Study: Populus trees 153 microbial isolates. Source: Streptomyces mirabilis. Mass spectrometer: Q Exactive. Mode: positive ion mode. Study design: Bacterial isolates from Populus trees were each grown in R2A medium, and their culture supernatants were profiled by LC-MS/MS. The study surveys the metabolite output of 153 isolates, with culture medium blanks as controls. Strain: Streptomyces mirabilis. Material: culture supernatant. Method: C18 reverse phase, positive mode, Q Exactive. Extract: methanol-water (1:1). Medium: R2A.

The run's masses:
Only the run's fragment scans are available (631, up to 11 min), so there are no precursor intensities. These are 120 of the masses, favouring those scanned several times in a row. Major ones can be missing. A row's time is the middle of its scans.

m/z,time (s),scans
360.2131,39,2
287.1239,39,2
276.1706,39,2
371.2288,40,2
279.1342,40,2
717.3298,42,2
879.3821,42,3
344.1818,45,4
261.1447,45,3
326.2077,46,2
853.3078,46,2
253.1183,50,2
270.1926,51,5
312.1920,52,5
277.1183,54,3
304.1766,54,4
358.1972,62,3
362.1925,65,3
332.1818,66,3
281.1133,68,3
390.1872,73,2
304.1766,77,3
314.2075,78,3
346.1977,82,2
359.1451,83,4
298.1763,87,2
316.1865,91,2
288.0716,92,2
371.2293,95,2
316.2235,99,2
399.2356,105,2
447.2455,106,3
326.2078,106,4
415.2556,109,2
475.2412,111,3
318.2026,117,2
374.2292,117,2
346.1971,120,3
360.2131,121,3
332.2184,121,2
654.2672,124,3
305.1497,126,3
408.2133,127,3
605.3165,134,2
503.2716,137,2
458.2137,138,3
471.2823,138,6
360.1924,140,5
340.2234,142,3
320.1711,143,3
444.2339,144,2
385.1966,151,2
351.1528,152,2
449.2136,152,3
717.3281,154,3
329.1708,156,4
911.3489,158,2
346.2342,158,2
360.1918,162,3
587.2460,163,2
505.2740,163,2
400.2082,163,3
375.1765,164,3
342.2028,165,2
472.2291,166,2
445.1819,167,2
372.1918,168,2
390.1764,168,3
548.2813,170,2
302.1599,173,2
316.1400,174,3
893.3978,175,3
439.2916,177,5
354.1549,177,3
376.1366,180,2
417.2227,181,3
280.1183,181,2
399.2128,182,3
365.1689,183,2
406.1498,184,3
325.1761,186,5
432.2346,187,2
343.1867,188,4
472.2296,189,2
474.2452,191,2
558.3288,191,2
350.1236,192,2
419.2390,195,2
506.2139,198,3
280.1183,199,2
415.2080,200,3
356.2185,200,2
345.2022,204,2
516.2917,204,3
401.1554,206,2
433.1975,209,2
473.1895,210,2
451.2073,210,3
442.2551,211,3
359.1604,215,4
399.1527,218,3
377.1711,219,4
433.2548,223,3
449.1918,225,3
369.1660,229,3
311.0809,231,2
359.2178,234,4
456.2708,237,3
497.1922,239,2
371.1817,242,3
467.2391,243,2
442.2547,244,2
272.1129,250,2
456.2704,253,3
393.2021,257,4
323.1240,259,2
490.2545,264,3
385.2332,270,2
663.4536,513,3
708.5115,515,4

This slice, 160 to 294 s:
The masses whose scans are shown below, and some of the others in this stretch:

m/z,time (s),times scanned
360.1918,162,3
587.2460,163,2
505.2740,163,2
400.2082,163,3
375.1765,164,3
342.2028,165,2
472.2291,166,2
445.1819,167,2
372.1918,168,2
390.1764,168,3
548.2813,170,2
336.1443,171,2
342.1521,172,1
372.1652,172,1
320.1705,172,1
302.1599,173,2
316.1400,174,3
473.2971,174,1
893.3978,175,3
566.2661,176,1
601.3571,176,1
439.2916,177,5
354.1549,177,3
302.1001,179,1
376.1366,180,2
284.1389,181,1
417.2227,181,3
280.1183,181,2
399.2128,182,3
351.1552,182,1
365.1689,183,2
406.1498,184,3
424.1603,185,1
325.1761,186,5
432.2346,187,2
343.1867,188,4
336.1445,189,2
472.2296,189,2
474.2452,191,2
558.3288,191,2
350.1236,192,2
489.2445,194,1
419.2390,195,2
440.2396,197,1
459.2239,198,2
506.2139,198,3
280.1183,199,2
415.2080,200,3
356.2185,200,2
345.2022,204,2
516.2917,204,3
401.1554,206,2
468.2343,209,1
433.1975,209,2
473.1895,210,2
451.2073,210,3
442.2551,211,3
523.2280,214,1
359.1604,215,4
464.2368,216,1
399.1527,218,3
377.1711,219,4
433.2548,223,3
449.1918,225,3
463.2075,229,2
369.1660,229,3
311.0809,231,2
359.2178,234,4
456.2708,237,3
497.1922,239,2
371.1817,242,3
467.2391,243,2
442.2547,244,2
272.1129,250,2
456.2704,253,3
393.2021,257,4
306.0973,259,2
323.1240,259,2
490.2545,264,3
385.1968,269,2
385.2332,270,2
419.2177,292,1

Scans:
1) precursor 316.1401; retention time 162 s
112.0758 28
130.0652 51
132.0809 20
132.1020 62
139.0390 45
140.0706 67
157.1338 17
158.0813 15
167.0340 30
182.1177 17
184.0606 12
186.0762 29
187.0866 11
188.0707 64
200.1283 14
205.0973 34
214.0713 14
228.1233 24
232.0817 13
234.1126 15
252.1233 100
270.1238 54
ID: C14H22NO7+; most likely C14H21NO7 as [M+H]+. No structure assigned. This scan alone may not settle the call. Estimated probability 0.77.
Annotated peaks:
m/z 112.0758 C6H10NO+
m/z 130.0652 C9H8N+
m/z 132.0809 C9H10N+
m/z 132.1020 C6H14NO2+
m/z 139.0390 C7H7O3+
m/z 140.0706 C7H10NO2+
m/z 158.0813 C7H12NO3+
m/z 167.0340 C8H7O4+
m/z 182.1177 C10H16NO2+
m/z 184.0606 C8H10NO4+
m/z 186.0762 C8H12NO4+
m/z 188.0707 C11H10NO2+
m/z 200.1283 C10H18NO3+
m/z 214.0713 C9H12NO5+
m/z 228.1233 C11H18NO4+ (C3H4O3 lost)
m/z 232.0817 C9H14NO6+ (C5H8O lost)
m/z 234.1126 C13H16NO3+
m/z 252.1233 C13H18NO4+ (CH2O2 + H2O lost)

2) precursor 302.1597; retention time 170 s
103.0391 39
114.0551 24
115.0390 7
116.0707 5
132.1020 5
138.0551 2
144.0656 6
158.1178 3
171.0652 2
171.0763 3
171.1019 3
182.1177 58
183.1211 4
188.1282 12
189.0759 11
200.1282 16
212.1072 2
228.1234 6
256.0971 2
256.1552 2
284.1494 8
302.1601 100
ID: Composition C14H24NO6+; not identified further. Estimated probability 0.99.
Annotated peaks:
m/z 103.0391 C4H7O3+
m/z 114.0551 C5H8NO2+
m/z 115.0390 C5H7O3+
m/z 116.0707 C5H10NO2+
m/z 132.1020 C6H14NO2+
m/z 144.0656 C6H10NO3+
m/z 158.1178 C8H16NO2+
m/z 171.1019 C9H15O3+
m/z 182.1177 C10H16NO2+
m/z 188.1282 C9H18NO3+
m/z 189.0759 C8H13O5+
m/z 200.1282 C10H18NO3+
m/z 228.1234 C11H18NO4+ (C3H6O2 lost)
m/z 284.1494 C14H22NO5+ (H2O lost)
m/z 302.1601 precursor

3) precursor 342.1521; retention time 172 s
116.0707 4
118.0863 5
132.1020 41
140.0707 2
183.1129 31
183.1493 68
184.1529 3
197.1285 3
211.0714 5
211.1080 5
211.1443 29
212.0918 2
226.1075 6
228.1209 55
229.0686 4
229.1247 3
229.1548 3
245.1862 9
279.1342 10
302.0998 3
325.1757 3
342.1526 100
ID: Composition C14H25NNaO7+; not identified further. This ion alone may not settle the call.

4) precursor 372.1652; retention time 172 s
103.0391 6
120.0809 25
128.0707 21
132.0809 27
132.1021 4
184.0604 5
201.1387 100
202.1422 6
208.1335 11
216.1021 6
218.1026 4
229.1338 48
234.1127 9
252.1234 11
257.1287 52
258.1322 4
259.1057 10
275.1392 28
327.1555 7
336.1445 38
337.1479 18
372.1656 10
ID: C17H26NO8+; most likely C17H25NO8 as [M+H]+. No structure assigned. Some main peaks are unassigned, so the spectrum may be mixed.

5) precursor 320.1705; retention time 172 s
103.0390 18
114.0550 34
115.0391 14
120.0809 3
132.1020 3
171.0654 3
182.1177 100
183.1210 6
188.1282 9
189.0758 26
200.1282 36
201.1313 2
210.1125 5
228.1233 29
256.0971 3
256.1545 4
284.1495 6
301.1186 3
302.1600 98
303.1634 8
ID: C14H26NO7+; most likely C14H25NO7 as [M+H]+. No structure assigned. Estimated probability 1.00. Class: Carboxylic acids and derivatives.
Annotated peaks:
m/z 103.0390 C4H7O3+
m/z 114.0550 C5H8NO2+
m/z 115.0391 C5H7O3+
m/z 182.1177 C10H16NO2+
m/z 188.1282 C9H18NO3+
m/z 189.0758 C8H13O5+
m/z 200.1282 C10H18NO3+
m/z 210.1125 C11H16NO3+
m/z 228.1233 C11H18NO4+ (C3H8O3 lost)
m/z 284.1495 C14H22NO5+ (2 H2O lost)
m/z 302.1600 C14H24NO6+ (H2O lost)

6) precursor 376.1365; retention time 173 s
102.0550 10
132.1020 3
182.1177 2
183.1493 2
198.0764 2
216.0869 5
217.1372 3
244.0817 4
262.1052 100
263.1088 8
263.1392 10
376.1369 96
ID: Tentative composition C17H23NNaO7+. Estimated probability 0.67.
Annotated peaks:
m/z 102.0550 C4H8NO2+
m/z 216.0869 C9H14NO5+
m/z 244.0817 C10H14NO6+
m/z 262.1052 C12H17NNaO4+
m/z 376.1369 precursor

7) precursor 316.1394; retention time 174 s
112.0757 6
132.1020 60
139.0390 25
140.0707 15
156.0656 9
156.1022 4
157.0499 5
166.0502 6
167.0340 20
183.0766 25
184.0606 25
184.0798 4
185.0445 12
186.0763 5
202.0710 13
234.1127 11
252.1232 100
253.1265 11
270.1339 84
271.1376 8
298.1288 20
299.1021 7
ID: C14H22NO7+; most likely C14H21NO7 as [M+H]+. No structure assigned. Estimated probability 0.90.
Annotated peaks:
m/z 112.0757 C6H10NO+
m/z 132.1020 C6H14NO2+
m/z 139.0390 C7H7O3+
m/z 140.0707 C7H10NO2+
m/z 156.0656 C7H10NO3+
m/z 156.1022 C8H14NO2+
m/z 157.0499 C7H9O4+
m/z 166.0502 C8H8NO3+
m/z 167.0340 C8H7O4+
m/z 184.0606 C8H10NO4+
m/z 185.0445 C8H9O5+
m/z 186.0763 C8H12NO4+
m/z 202.0710 C8H12NO5+
m/z 234.1127 C13H16NO3+
m/z 252.1232 C13H18NO4+ (CH2O2 + H2O lost)
m/z 270.1339 C13H20NO5+ (CH2O2 lost)
m/z 298.1288 C14H20NO6+ (H2O lost)

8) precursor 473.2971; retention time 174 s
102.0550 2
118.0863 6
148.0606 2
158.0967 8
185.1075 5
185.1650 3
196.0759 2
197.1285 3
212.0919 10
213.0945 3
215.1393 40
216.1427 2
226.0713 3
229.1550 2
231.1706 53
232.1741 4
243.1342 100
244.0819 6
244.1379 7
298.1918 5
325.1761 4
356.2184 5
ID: C22H41N4O7+; most likely C22H40N4O7 as [M+H]+. No structure assigned. Estimated probability 0.98.
Annotated peaks:
m/z 118.0863 C5H12NO2+
m/z 158.0967 C11H12N+
m/z 185.1075 C12H13N2+
m/z 212.0919 C10H14NO4+
m/z 215.1393 C10H19N2O3+
m/z 231.1706 C11H23N2O3+
m/z 243.1342 C11H19N2O4+
m/z 244.0819 C10H14NO6+
m/z 356.2184 C17H30N3O5+

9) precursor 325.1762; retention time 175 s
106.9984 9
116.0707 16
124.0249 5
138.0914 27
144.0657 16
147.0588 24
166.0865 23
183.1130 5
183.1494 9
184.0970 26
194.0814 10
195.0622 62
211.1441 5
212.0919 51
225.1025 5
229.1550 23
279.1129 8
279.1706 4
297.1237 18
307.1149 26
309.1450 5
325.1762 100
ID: Tentative composition C16H25N2O5+. This scan alone may not settle the call. Estimated probability 0.75.
Annotated peaks:
m/z 106.9984 C2H3O5+
m/z 116.0707 C5H10NO2+
m/z 124.0249 C2H6NO5+
m/z 138.0914 C8H12NO+
m/z 144.0657 C6H10NO3+
m/z 166.0865 C9H12NO2+
m/z 183.1130 C9H15N2O2+
m/z 183.1494 C10H19N2O+
m/z 184.0970 C9H14NO3+
m/z 194.0814 C10H12NO3+
m/z 211.1441 C11H19N2O2+
m/z 212.0919 C10H14NO4+
m/z 225.1025 C14H13N2O+
m/z 229.1550 C11H21N2O3+ (C5H4O2 lost)
m/z 279.1706 C15H23N2O3+ (CH2O2 lost)
m/z 309.1450 C15H21N2O5+ (CH4 lost)
m/z 325.1762 precursor

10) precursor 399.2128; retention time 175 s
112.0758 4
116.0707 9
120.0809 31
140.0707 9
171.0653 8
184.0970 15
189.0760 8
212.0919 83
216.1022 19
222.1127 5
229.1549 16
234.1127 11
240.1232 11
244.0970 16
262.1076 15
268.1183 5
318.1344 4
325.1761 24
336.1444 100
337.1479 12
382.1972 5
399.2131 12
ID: Tentative composition C19H31N2O7+. Estimated probability 0.52.
Annotated peaks:
m/z 112.0758 C6H10NO+
m/z 116.0707 C5H10NO2+
m/z 120.0809 C8H10N+
m/z 140.0707 C7H10NO2+
m/z 171.0653 C8H11O4+
m/z 184.0970 C9H14NO3+
m/z 189.0760 C8H13O5+
m/z 212.0919 C10H14NO4+
m/z 216.1022 C13H14NO2+
m/z 222.1127 C12H16NO3+
m/z 229.1549 C11H21N2O3+
m/z 234.1127 C13H16NO3+
m/z 240.1232 C12H18NO4+
m/z 268.1183 C13H18NO5+
m/z 325.1761 C16H25N2O5+ (C3H6O2 lost)
m/z 336.1444 C17H22NO6+
m/z 399.2131 precursor

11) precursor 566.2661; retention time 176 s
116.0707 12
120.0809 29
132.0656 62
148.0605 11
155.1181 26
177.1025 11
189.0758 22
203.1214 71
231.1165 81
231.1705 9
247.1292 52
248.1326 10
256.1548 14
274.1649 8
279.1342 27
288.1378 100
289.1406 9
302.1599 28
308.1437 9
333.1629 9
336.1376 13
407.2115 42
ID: Tentative composition C26H40N5O7S+. Estimated probability 0.56.
Annotated peaks:
m/z 116.0707 C5H10NO2+
m/z 120.0809 C8H10N+
m/z 132.0656 C5H10NO3+
m/z 148.0605 C5H10NO4+
m/z 155.1181 C8H15N2O+
m/z 177.1025 C10H13N2O+
m/z 189.0758 C8H13O5+
m/z 203.1214 C9H19N2OS+
m/z 231.1705 C11H23N2O3+
m/z 247.1292 C10H19N2O5+
m/z 256.1548 C13H22NO4+
m/z 274.1649 C13H24NO5+
m/z 279.1342 C14H19N2O4+
m/z 302.1599 C14H24NO6+
m/z 333.1629 C18H25N2O2S+
m/z 336.1376 C16H22N3O3S+

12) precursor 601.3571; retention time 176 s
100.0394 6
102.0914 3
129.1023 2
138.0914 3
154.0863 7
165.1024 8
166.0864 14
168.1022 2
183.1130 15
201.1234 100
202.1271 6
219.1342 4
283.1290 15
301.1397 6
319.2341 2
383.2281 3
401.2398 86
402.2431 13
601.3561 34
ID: [M+H]+, C27H48N6O9, O=C1CCC(=O)N(O)CCCCCNC(=O)CCC(=O)N(O)CCCCCNC(=O)CCC(=O)N(O)CCCCCN1, deferrioxamine E [level 2].
Annotated peaks:
m/z 100.0394 C4H6NO2+
m/z 102.0914 C5H12NO+
m/z 138.0914 C8H12NO+
m/z 154.0863 C8H12NO2+
m/z 165.1024 C9H13N2O+
m/z 166.0864 C9H12NO2+
m/z 168.1022 C9H14NO2+
m/z 183.1130 C9H15N2O2+
m/z 201.1234 C9H17N2O3+
m/z 219.1342 C9H19N2O4+
m/z 283.1290 C13H19N2O5+
m/z 301.1397 C13H21N2O6+
m/z 319.2341 C14H31N4O4+
m/z 401.2398 C18H33N4O6+
m/z 601.3561 precursor

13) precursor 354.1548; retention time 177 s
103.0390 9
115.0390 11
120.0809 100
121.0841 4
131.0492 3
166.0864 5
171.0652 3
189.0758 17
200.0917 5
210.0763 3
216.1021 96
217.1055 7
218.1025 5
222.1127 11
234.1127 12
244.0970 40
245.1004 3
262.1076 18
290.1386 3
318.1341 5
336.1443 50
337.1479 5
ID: Appears at about the same time as scan 4, and the two masses fit one molecule, C17H25NO8, as [M+H]+ there and [M+H-H2O]+ here. So this ion is probably C17H24NO7+.
Annotated peaks:
m/z 103.0390 C4H7O3+
m/z 115.0390 C5H7O3+
m/z 120.0809 C8H10N+
m/z 166.0864 C9H12NO2+
m/z 189.0758 C8H13O5+
m/z 200.0917 C9H14NO4+
m/z 216.1021 C13H14NO2+
m/z 218.1025 C9H16NO5+
m/z 222.1127 C12H16NO3+
m/z 234.1127 C13H16NO3+
m/z 244.0970 C14H14NO3+
m/z 262.1076 C14H16NO4+ (C3H8O3 lost)
m/z 318.1341 C17H20NO5+ (2 H2O lost)
m/z 336.1443 C17H22NO6+ (H2O lost)

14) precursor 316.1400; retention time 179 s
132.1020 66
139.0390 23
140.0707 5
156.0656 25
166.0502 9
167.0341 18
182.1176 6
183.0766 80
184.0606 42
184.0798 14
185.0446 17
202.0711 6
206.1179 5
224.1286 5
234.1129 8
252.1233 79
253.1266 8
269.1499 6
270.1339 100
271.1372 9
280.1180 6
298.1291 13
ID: C14H22NO7+; most likely C14H21NO7 as [M+H]+. No structure assigned. Estimated probability 0.89.
Annotated peaks:
m/z 132.1020 C6H14NO2+
m/z 139.0390 C7H7O3+
m/z 140.0707 C7H10NO2+
m/z 156.0656 C7H10NO3+
m/z 166.0502 C8H8NO3+
m/z 167.0341 C8H7O4+
m/z 182.1176 C10H16NO2+
m/z 184.0606 C8H10NO4+
m/z 185.0446 C8H9O5+
m/z 202.0711 C8H12NO5+
m/z 206.1179 C12H16NO2+
m/z 224.1286 C12H18NO3+ (C2H4O4 lost)
m/z 234.1129 C13H16NO3+
m/z 252.1233 C13H18NO4+ (CH2O2 + H2O lost)
m/z 270.1339 C13H20NO5+ (CH2O2 lost)
m/z 280.1180 C14H18NO5+ (2 H2O lost)
m/z 298.1291 C14H20NO6+ (H2O lost)

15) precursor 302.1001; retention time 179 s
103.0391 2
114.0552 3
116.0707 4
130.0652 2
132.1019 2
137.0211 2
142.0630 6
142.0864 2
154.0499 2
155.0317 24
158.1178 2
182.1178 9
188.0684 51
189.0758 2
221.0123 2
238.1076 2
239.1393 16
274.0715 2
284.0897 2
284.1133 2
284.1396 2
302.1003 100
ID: C14H17NNaO5+; most likely C14H17NO5 as [M+Na]+. No structure assigned. Estimated probability 0.97. Class: Carboxylic acids and derivatives.
Annotated peaks:
m/z 114.0552 C5H8NO2+
m/z 116.0707 C5H10NO2+
m/z 132.1019 C6H14NO2+
m/z 137.0211 C5H6NaO3+
m/z 142.0630 C8H9NNa+
m/z 155.0317 C5H8NaO4+
m/z 182.1178 C10H16NO2+
m/z 188.0684 C9H11NNaO2+
m/z 189.0758 C8H13O5+
m/z 238.1076 C12H16NO4+ (C2HNaO lost)
m/z 302.1003 precursor

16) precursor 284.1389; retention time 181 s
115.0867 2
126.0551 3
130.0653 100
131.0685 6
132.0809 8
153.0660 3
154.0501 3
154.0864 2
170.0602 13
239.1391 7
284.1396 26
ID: C16H17N3O2, seen as [M+H]+. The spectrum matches cyclo(L-Trp-L-Pro), O=C1NC(Cc2c[nH]c3ccccc23)C(=O)N2CCCC12 (MSI level 2).
Annotated peaks:
m/z 115.0867 C5H11N2O+
m/z 130.0653 C9H8N+ indolylmethyl (quinolinium)
m/z 132.0809 C9H10N+ (piece *Cc1c[nH]c2ccccc12)
m/z 153.0660 C7H9N2O2+ (piece *C1NC(=O)C2CCCN2C1=O)
m/z 170.0602 C11H8NO+
m/z 284.1396 precursor

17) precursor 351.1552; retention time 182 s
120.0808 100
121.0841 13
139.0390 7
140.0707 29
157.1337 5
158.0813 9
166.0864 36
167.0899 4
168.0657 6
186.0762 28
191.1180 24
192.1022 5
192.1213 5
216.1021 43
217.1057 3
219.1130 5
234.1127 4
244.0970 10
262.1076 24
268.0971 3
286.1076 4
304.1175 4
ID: C17H23N2O6+; most likely C17H22N2O6 as [M+H]+. No structure assigned. Estimated probability 1.00. Class: Carboxylic acids and derivatives.
Annotated peaks:
m/z 120.0808 C8H10N+
m/z 139.0390 C7H7O3+
m/z 140.0707 C7H10NO2+
m/z 157.1337 C8H17N2O+
m/z 158.0813 C7H12NO3+
m/z 166.0864 C9H12NO2+
m/z 168.0657 C8H10NO3+
m/z 186.0762 C8H12NO4+
m/z 191.1180 C11H15N2O+
m/z 192.1022 C11H14NO2+
m/z 216.1021 C13H14NO2+
m/z 219.1130 C12H15N2O2+
m/z 234.1127 C13H16NO3+
m/z 244.0970 C14H14NO3+
m/z 262.1076 C14H16NO4+ (C3H7NO2 lost)
m/z 286.1076 C16H16NO4+

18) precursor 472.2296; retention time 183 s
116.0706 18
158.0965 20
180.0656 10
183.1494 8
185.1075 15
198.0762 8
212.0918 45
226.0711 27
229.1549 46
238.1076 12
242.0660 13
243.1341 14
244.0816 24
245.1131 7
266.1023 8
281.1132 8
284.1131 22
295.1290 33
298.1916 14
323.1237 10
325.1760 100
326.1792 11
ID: C21H34N3O9+; most likely C21H33N3O9 as [M+H]+. No structure assigned. Estimated probability 0.87.
Annotated peaks:
m/z 116.0706 C5H10NO2+
m/z 158.0965 C11H12N+
m/z 180.0656 C9H10NO3+
m/z 183.1494 C10H19N2O+
m/z 185.1075 C12H13N2+
m/z 198.0762 C9H12NO4+
m/z 212.0918 C10H14NO4+
m/z 226.0711 C10H12NO5+
m/z 229.1549 C11H21N2O3+
m/z 238.1076 C12H16NO4+
m/z 242.0660 C10H12NO6+
m/z 243.1341 C11H19N2O4+
m/z 244.0816 C10H14NO6+
m/z 245.1131 C10H17N2O5+
m/z 266.1023 C13H16NO5+
m/z 281.1132 C13H17N2O5+
m/z 284.1131 C13H18NO6+
m/z 295.1290 C14H19N2O5+
m/z 298.1916 C18H24N3O+
m/z 323.1237 C15H19N2O6+
m/z 325.1760 C16H25N2O5+

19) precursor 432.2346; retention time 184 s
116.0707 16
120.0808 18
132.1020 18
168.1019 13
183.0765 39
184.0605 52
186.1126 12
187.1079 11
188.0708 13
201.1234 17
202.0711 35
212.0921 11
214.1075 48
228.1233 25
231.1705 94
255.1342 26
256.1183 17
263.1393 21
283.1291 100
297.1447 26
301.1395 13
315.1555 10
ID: C19H34N3O8+; most likely C19H33N3O8 as [M+H]+. No structure assigned. Estimated probability 0.87.
Annotated peaks:
m/z 116.0707 C5H10NO2+
m/z 120.0808 C8H10N+
m/z 132.1020 C6H14NO2+
m/z 168.1019 C9H14NO2+
m/z 183.0765 C8H11N2O3+
m/z 184.0605 C8H10NO4+
m/z 186.1126 C9H16NO3+
m/z 187.1079 C8H15N2O3+
m/z 188.0708 C11H10NO2+
m/z 201.1234 C9H17N2O3+
m/z 202.0711 C8H12NO5+
m/z 212.0921 C10H14NO4+
m/z 214.1075 C10H16NO4+
m/z 228.1233 C11H18NO4+
m/z 231.1705 C11H23N2O3+
m/z 255.1342 C12H19N2O4+
m/z 256.1183 C12H18NO5+
m/z 283.1291 C13H19N2O5+
m/z 297.1447 C14H21N2O5+
m/z 301.1395 C13H21N2O6+
m/z 315.1555 C14H23N2O6+

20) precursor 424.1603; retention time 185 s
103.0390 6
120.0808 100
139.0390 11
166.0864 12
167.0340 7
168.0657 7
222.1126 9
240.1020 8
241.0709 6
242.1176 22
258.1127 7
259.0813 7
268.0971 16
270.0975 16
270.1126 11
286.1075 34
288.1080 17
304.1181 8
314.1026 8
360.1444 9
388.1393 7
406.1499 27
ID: Composition C20H26NO9+; not identified further. Estimated probability 1.00. Class: Carboxylic acids and derivatives.
Annotated peaks:
m/z 103.0390 C4H7O3+
m/z 120.0808 C8H10N+
m/z 139.0390 C7H7O3+
m/z 166.0864 C9H12NO2+
m/z 167.0340 C8H7O4+
m/z 168.0657 C8H10NO3+
m/z 222.1126 C12H16NO3+
m/z 240.1020 C15H14NO2+
m/z 241.0709 C11H13O6+
m/z 242.1176 C15H16NO2+
m/z 258.1127 C15H16NO3+
m/z 259.0813 C11H15O7+
m/z 270.0975 C12H16NO6+
m/z 270.1126 C16H16NO3+
m/z 286.1075 C16H16NO4+
m/z 288.1080 C12H18NO7+
m/z 304.1181 C16H18NO5+
m/z 314.1026 C17H16NO5+
m/z 360.1444 C19H22NO6+ (CH2O2 + H2O lost)
m/z 388.1393 C20H22NO7+ (2 H2O lost)
m/z 406.1499 C20H24NO8+ (H2O lost)

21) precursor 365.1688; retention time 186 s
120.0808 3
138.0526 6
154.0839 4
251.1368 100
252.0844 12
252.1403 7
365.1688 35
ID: C16H26N2NaO6+; most likely C16H26N2O6 as [M+Na]+. No structure assigned. Estimated probability 0.99.
Annotated peaks:
m/z 138.0526 C5H9NNaO2+
m/z 251.1368 C11H20N2NaO3+
m/z 252.0844 C10H15NNaO5+
m/z 365.1688 precursor

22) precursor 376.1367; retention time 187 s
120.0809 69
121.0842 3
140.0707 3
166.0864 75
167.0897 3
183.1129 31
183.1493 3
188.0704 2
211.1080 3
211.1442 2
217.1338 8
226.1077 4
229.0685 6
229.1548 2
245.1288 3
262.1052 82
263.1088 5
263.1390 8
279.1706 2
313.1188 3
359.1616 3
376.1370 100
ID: C17H23NNaO7+; most likely C17H23NO7 as [M+Na]+. No structure assigned. This scan alone may not settle the call. Estimated probability 0.82.
Annotated peaks:
m/z 120.0809 C8H10N+
m/z 166.0864 C9H12NO2+
m/z 226.1077 C11H16NO4+
m/z 229.0685 C8H14NaO6+
m/z 262.1052 C12H17NNaO4+
m/z 376.1370 precursor

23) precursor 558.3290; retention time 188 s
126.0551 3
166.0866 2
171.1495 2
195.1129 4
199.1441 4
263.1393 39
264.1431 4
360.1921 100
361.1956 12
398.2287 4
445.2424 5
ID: [M+H]+ of C29H43N5O6; probably CC(C)C(N)C(=O)NC(C(=O)N1CCCC1C(=O)N1CCCC1C(=O)NC(Cc1ccccc1)C(=O)O)C(C)C or a near isomer. Estimated probability 0.77. Class: Polypeptides.
Annotated peaks:
m/z 263.1393 C14H19N2O3+
m/z 360.1921 C19H26N3O4+

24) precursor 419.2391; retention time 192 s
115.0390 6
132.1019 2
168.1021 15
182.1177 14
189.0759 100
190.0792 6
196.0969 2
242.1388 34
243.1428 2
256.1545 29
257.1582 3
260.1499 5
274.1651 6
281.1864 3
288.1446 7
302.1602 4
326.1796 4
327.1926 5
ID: Tentative composition C19H35N2O8+. Estimated probability 0.65.
Annotated peaks:
m/z 115.0390 C5H7O3+
m/z 168.1021 C9H14NO2+
m/z 182.1177 C10H16NO2+
m/z 189.0759 C8H13O5+
m/z 242.1388 C12H20NO4+
m/z 256.1545 C13H22NO4+
m/z 260.1499 C12H22NO5+
m/z 274.1651 C13H24NO5+
m/z 288.1446 C13H22NO6+
m/z 302.1602 C14H24NO6+
m/z 327.1926 C16H27N2O5+ (C3H8O3 lost)

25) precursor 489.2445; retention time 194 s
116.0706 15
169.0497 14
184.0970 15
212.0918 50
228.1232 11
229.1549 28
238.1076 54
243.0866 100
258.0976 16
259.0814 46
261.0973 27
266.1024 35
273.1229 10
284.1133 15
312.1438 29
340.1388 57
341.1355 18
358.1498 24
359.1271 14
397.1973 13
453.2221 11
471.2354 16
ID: C22H37N2O10+; most likely C22H36N2O10 as [M+H]+. No structure assigned. Estimated probability 0.95.
Annotated peaks:
m/z 116.0706 C5H10NO2+
m/z 169.0497 C8H9O4+
m/z 184.0970 C9H14NO3+
m/z 212.0918 C10H14NO4+
m/z 228.1232 C11H18NO4+
m/z 229.1549 C11H21N2O3+
m/z 238.1076 C12H16NO4+
m/z 243.0866 C11H15O6+
m/z 258.0976 C11H16NO6+
m/z 259.0814 C11H15O7+
m/z 261.0973 C11H17O7+
m/z 266.1024 C13H16NO5+
m/z 284.1133 C13H18NO6+
m/z 312.1438 C15H22NO6+
m/z 340.1388 C16H22NO7+
m/z 341.1355 C15H21N2O7+
m/z 358.1498 C16H24NO8+
m/z 397.1973 C19H29N2O7+ (C3H8O3 lost)
m/z 453.2221 C22H33N2O8+ (2 H2O lost)
m/z 471.2354 C22H35N2O9+ (H2O lost)

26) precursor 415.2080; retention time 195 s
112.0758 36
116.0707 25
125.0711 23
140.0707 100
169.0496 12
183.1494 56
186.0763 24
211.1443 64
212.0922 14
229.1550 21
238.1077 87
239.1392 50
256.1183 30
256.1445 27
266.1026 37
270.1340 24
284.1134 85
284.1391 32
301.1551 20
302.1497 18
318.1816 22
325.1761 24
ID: C19H31N2O8+; most likely C19H30N2O8 as [M+H]+. No structure assigned. This scan alone may not settle the call. Estimated probability 0.85.
Annotated peaks:
m/z 112.0758 C6H10NO+
m/z 116.0707 C5H10NO2+
m/z 125.0711 C6H9N2O+
m/z 140.0707 C7H10NO2+
m/z 169.0496 C8H9O4+
m/z 183.1494 C10H19N2O+
m/z 186.0763 C8H12NO4+
m/z 211.1443 C11H19N2O2+
m/z 212.0922 C10H14NO4+
m/z 229.1550 C11H21N2O3+
m/z 238.1077 C12H16NO4+
m/z 239.1392 C12H19N2O3+
m/z 256.1183 C12H18NO5+
m/z 266.1026 C13H16NO5+
m/z 270.1340 C13H20NO5+
m/z 284.1134 C13H18NO6+
m/z 301.1551 C17H21N2O3+
m/z 325.1761 C16H25N2O5+ (C3H6O3 lost)

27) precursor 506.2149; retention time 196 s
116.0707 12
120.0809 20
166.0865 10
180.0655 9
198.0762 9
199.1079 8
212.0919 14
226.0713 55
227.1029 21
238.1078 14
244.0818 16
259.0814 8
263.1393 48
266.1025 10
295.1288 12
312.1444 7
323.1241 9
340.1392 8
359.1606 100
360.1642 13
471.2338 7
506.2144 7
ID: Reads as calcium adduct ion (CaC18H39N2O10Na+). Estimated probability 0.58.

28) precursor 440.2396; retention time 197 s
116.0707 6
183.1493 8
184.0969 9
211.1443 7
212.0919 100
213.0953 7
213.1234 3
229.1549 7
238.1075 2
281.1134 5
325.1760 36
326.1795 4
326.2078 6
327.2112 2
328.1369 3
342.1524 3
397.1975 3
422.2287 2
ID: C21H34N3O7+; most likely C21H33N3O7 as [M+H]+. No structure assigned. Estimated probability 0.97.
Annotated peaks:
m/z 116.0707 C5H10NO2+
m/z 183.1493 C10H19N2O+
m/z 184.0969 C9H14NO3+
m/z 211.1443 C11H19N2O2+
m/z 212.0919 C10H14NO4+
m/z 229.1549 C11H21N2O3+
m/z 281.1134 C13H17N2O5+
m/z 325.1760 C16H25N2O5+
m/z 326.2078 C16H28N3O4+

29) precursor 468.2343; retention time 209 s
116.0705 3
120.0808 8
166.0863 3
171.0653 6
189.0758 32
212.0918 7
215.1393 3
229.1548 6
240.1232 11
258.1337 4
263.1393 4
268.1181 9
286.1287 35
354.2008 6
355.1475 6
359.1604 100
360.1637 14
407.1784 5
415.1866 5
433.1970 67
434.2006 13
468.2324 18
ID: C22H34N3O8+; most likely C22H30N2O8 as [M+NH4]+. No structure assigned. Estimated probability 0.97. Class: Carboxylic acids and derivatives.
Annotated peaks:
m/z 120.0808 C8H10N+
m/z 171.0653 C8H11O4+
m/z 189.0758 C8H13O5+
m/z 212.0918 C10H14NO4+
m/z 229.1548 C11H21N2O3+
m/z 240.1232 C12H18NO4+
m/z 258.1337 C12H20NO5+
m/z 268.1181 C13H18NO5+
m/z 286.1287 C13H20NO6+
m/z 359.1604 C19H23N2O5+
m/z 415.1866 C22H27N2O6+ (2 H2O + NH3 lost)
m/z 433.1970 C22H29N2O7+ (H2O + NH3 lost)
m/z 468.2324 precursor

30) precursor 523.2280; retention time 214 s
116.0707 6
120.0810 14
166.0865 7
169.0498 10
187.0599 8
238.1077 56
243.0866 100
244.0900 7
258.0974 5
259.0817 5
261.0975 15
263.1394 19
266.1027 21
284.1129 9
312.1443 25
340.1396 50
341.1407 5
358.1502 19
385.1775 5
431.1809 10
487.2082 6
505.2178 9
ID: Low-mass fragments fit 169.0498 C8H9O4+, 166.0865 C9H12NO2+, 120.0810 C8H10N+, 116.0707 C5H10NO2+. Tentative formulas, best first: C25H35N2O10+, score 0.49.

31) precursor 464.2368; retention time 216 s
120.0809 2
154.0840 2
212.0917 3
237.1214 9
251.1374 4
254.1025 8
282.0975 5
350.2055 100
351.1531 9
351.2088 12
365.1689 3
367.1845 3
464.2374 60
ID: C21H35N3NaO7+; most likely C21H35N3O7 as [M+Na]+. No structure assigned. Estimated probability 0.96. Class: Carboxylic acids and derivatives.
Annotated peaks:
m/z 237.1214 C10H18N2NaO3+
m/z 254.1025 C12H16NO5+
m/z 282.0975 C13H16NO6+
m/z 350.2055 C16H29N3NaO4+
m/z 351.1531 C15H24N2NaO6+
m/z 464.2374 precursor

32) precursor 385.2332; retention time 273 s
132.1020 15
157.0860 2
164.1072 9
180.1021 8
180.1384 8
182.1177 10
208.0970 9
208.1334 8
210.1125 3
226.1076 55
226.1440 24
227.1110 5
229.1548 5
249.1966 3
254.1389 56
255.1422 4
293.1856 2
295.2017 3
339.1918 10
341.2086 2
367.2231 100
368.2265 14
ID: C19H33N2O6+; most likely C19H32N2O6 as [M+H]+. No structure assigned. Estimated probability 0.97. Class: Carboxylic acids and derivatives.
Annotated peaks:
m/z 132.1020 C6H14NO2+
m/z 164.1072 C10H14NO+
m/z 180.1021 C10H14NO2+
m/z 180.1384 C11H18NO+
m/z 182.1177 C10H16NO2+
m/z 208.0970 C11H14NO3+
m/z 208.1334 C12H18NO2+
m/z 226.1076 C11H16NO4+
m/z 226.1440 C12H20NO3+
m/z 229.1548 C11H21N2O3+
m/z 254.1389 C13H20NO4+
m/z 339.1918 C17H27N2O5+ (C2H6O lost)
m/z 367.2231 C19H31N2O5+ (H2O lost)

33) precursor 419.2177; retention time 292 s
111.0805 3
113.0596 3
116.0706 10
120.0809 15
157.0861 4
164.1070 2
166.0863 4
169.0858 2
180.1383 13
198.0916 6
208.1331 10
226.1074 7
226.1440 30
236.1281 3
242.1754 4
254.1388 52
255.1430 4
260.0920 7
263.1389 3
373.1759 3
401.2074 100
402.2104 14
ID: C22H31N2O6+; most likely C22H30N2O6 as [M+H]+. No structure assigned. Estimated probability 0.97.
Annotated peaks:
m/z 116.0706 C5H10NO2+
m/z 120.0809 C8H10N+
m/z 157.0861 C8H13O3+
m/z 166.0863 C9H12NO2+
m/z 180.1383 C11H18NO+
m/z 198.0916 C13H12NO+
m/z 208.1331 C12H18NO2+
m/z 226.1074 C11H16NO4+
m/z 226.1440 C12H20NO3+
m/z 254.1388 C13H20NO4+
m/z 260.0920 C14H14NO4+
m/z 401.2074 C22H29N2O5+ (H2O lost)

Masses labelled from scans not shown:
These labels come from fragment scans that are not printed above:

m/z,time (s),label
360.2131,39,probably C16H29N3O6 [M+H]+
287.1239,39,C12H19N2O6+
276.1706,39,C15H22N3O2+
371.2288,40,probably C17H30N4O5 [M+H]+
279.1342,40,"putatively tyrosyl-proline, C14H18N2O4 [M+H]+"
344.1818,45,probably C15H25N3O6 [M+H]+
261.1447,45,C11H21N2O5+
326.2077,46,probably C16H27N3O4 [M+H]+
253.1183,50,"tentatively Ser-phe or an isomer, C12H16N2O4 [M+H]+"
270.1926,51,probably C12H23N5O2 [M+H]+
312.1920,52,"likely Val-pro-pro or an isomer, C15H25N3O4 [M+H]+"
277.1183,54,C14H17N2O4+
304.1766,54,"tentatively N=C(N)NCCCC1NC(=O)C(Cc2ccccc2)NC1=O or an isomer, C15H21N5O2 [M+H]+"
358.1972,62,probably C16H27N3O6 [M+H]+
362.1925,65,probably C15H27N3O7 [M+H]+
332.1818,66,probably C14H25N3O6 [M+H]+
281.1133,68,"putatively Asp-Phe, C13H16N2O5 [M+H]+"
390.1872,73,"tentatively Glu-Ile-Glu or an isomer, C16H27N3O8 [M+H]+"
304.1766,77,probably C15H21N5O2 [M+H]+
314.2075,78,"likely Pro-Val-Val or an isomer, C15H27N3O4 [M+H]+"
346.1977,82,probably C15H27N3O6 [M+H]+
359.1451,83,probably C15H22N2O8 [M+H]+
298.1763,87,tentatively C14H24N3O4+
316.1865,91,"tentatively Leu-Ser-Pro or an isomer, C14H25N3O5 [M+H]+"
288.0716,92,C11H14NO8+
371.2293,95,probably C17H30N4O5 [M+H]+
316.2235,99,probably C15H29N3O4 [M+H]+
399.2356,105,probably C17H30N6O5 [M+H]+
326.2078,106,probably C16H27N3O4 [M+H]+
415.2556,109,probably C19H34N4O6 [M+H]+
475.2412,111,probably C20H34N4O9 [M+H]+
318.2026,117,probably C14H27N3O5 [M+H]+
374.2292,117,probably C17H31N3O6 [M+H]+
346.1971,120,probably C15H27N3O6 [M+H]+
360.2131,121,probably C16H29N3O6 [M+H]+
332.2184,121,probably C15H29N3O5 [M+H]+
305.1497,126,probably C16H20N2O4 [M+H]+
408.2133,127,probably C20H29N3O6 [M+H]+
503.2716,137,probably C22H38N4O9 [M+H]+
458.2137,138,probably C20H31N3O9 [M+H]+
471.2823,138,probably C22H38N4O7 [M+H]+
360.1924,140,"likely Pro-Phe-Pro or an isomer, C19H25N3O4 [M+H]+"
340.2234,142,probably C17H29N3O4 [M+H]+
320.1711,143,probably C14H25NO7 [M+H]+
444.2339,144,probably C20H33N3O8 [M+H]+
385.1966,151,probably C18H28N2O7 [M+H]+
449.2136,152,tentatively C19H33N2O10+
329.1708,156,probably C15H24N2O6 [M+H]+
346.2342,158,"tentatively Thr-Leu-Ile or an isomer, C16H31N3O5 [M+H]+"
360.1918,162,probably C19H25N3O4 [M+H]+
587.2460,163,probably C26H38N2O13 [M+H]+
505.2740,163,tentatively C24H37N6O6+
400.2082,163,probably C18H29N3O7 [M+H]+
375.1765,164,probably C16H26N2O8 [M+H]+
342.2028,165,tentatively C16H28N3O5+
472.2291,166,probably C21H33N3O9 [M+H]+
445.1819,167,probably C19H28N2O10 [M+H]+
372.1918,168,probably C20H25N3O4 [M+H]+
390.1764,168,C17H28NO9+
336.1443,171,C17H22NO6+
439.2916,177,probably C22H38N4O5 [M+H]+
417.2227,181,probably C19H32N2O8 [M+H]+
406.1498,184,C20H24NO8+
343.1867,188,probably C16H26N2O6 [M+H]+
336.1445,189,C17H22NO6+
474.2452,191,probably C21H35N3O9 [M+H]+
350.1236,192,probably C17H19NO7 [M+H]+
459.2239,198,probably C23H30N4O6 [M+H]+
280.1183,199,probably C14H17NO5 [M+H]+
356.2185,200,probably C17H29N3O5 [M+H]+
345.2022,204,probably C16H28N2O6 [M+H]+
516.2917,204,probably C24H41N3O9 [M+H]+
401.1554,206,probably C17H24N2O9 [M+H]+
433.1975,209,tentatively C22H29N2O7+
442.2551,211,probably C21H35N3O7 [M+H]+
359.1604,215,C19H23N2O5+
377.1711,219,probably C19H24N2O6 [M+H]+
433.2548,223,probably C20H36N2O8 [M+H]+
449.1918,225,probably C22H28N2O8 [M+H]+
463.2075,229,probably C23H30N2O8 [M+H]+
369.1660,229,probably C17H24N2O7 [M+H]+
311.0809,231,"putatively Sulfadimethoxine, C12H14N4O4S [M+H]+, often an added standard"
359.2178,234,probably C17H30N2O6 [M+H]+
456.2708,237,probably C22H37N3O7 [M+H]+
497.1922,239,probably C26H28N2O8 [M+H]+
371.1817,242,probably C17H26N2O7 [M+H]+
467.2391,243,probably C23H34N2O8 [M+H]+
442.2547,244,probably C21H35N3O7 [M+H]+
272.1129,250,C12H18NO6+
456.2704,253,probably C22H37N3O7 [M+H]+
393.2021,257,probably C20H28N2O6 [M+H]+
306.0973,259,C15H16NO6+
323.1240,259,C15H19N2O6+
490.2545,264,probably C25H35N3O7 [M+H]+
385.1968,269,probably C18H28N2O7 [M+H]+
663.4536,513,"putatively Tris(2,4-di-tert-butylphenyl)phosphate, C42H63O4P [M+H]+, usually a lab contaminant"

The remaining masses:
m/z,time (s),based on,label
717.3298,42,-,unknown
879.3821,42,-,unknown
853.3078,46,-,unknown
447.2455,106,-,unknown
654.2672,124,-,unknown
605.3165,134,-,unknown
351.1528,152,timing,probably [M+Na]+ of the molecule that gives 329.1708 (C15H24N2O6)
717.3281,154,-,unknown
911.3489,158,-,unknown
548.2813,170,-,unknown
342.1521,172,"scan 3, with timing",probably [M+Na]+ of the molecule that gives 320.1705 (C14H25NO7)
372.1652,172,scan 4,probably C17H25NO8 [M+H]+ (the spectrum may be mixed)
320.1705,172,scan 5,probably C14H25NO7 [M+H]+
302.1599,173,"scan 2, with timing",probably [M+H-H2O]+ of the molecule that gives 320.1705 (C14H25NO7)
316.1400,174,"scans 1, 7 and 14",probably C14H21NO7 [M+H]+
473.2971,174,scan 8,probably C22H40N4O7 [M+H]+
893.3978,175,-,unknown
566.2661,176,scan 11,tentatively C26H40N5O7S+
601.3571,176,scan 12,"putatively deferrioxamine E, C27H48N6O9 [M+H]+"
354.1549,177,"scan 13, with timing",probably [M+H]+ of the molecule that gives 376.1366 (C17H23NO7)
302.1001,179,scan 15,probably C14H17NO5 [M+Na]+
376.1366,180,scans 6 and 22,probably C17H23NO7 [M+Na]+
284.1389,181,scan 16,"putatively cyclo(L-Trp-L-Pro), C16H17N3O2 [M+H]+"
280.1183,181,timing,probably [M+H]+ of the molecule that gives 302.1001 (C14H17NO5)
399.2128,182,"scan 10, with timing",probably [M+H-H2O]+ of the molecule that gives 417.2227 (C19H32N2O8)
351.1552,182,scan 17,probably C17H22N2O6 [M+H]+
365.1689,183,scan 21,probably C16H26N2O6 [M+Na]+
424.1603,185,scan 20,C20H26NO9+
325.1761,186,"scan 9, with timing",probably [M+H-H2O]+ of the molecule that gives 343.1867 (C16H26N2O6)
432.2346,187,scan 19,probably C19H33N3O8 [M+H]+
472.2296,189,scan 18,probably C21H33N3O9 [M+H]+
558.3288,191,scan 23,"likely CC(C)C(N)C(=O)NC(C(=O)N1CCCC1C(=O)N1CCCC1C(=O)NC(Cc1ccccc1)C(=O)O)C(C)C or an isomer, C29H43N5O6 [M+H]+"
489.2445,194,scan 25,probably C22H36N2O10 [M+H]+
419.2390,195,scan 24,tentatively C19H35N2O8+
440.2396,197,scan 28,probably C21H33N3O7 [M+H]+
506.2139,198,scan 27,probably a calcium adduct ion
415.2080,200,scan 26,probably C19H30N2O8 [M+H]+
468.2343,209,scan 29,probably C22H30N2O8 [M+NH4]+
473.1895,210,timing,probably [M+Na]+ of the molecule that gives 468.2343 (C22H30N2O8)
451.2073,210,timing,probably [M+H]+ of the molecule that gives 468.2343 (C22H30N2O8)
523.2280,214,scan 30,unknown
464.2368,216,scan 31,probably C21H35N3O7 [M+Na]+
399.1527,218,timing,probably [M+Na]+ of the molecule that gives 377.1711 (C19H24N2O6)
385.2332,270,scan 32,probably C19H32N2O6 [M+H]+
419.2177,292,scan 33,probably C22H30N2O6 [M+H]+
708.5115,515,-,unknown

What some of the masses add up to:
- At 156 s, 2 masses probably come from one molecule, C15H24N2O6: 329.1708 [M+H]+ and 351.1528 [M+Na]+.
- At 172 s, 3 masses probably come from one molecule, C14H25NO7: 320.1705 [M+H]+, 342.1521 [M+Na]+ and 302.1599 [M+H-H2O]+.
- At 179 s, 2 masses probably come from one molecule, C14H17NO5: 302.1001 [M+Na]+ and 280.1183 [M+H]+.
- At 180 s, 2 masses probably come from one molecule, C17H23NO7: 376.1366 [M+Na]+ and 354.1549 [M+H]+.
- At 181 s, 2 masses probably come from one molecule, C19H32N2O8: 417.2227 [M+H]+ and 399.2128 [M+H-H2O]+.
- At 188 s, 2 masses probably come from one molecule, C16H26N2O6: 343.1867 [M+H]+ and 325.1761 [M+H-H2O]+.
- At 209 s, 3 masses probably come from one molecule, C22H30N2O8: 468.2343 [M+NH4]+, 451.2073 [M+H]+ and 473.1895 [M+Na]+.
- At 219 s, 2 masses probably come from one molecule, C19H24N2O6: 377.1711 [M+H]+ and 399.1527 [M+Na]+.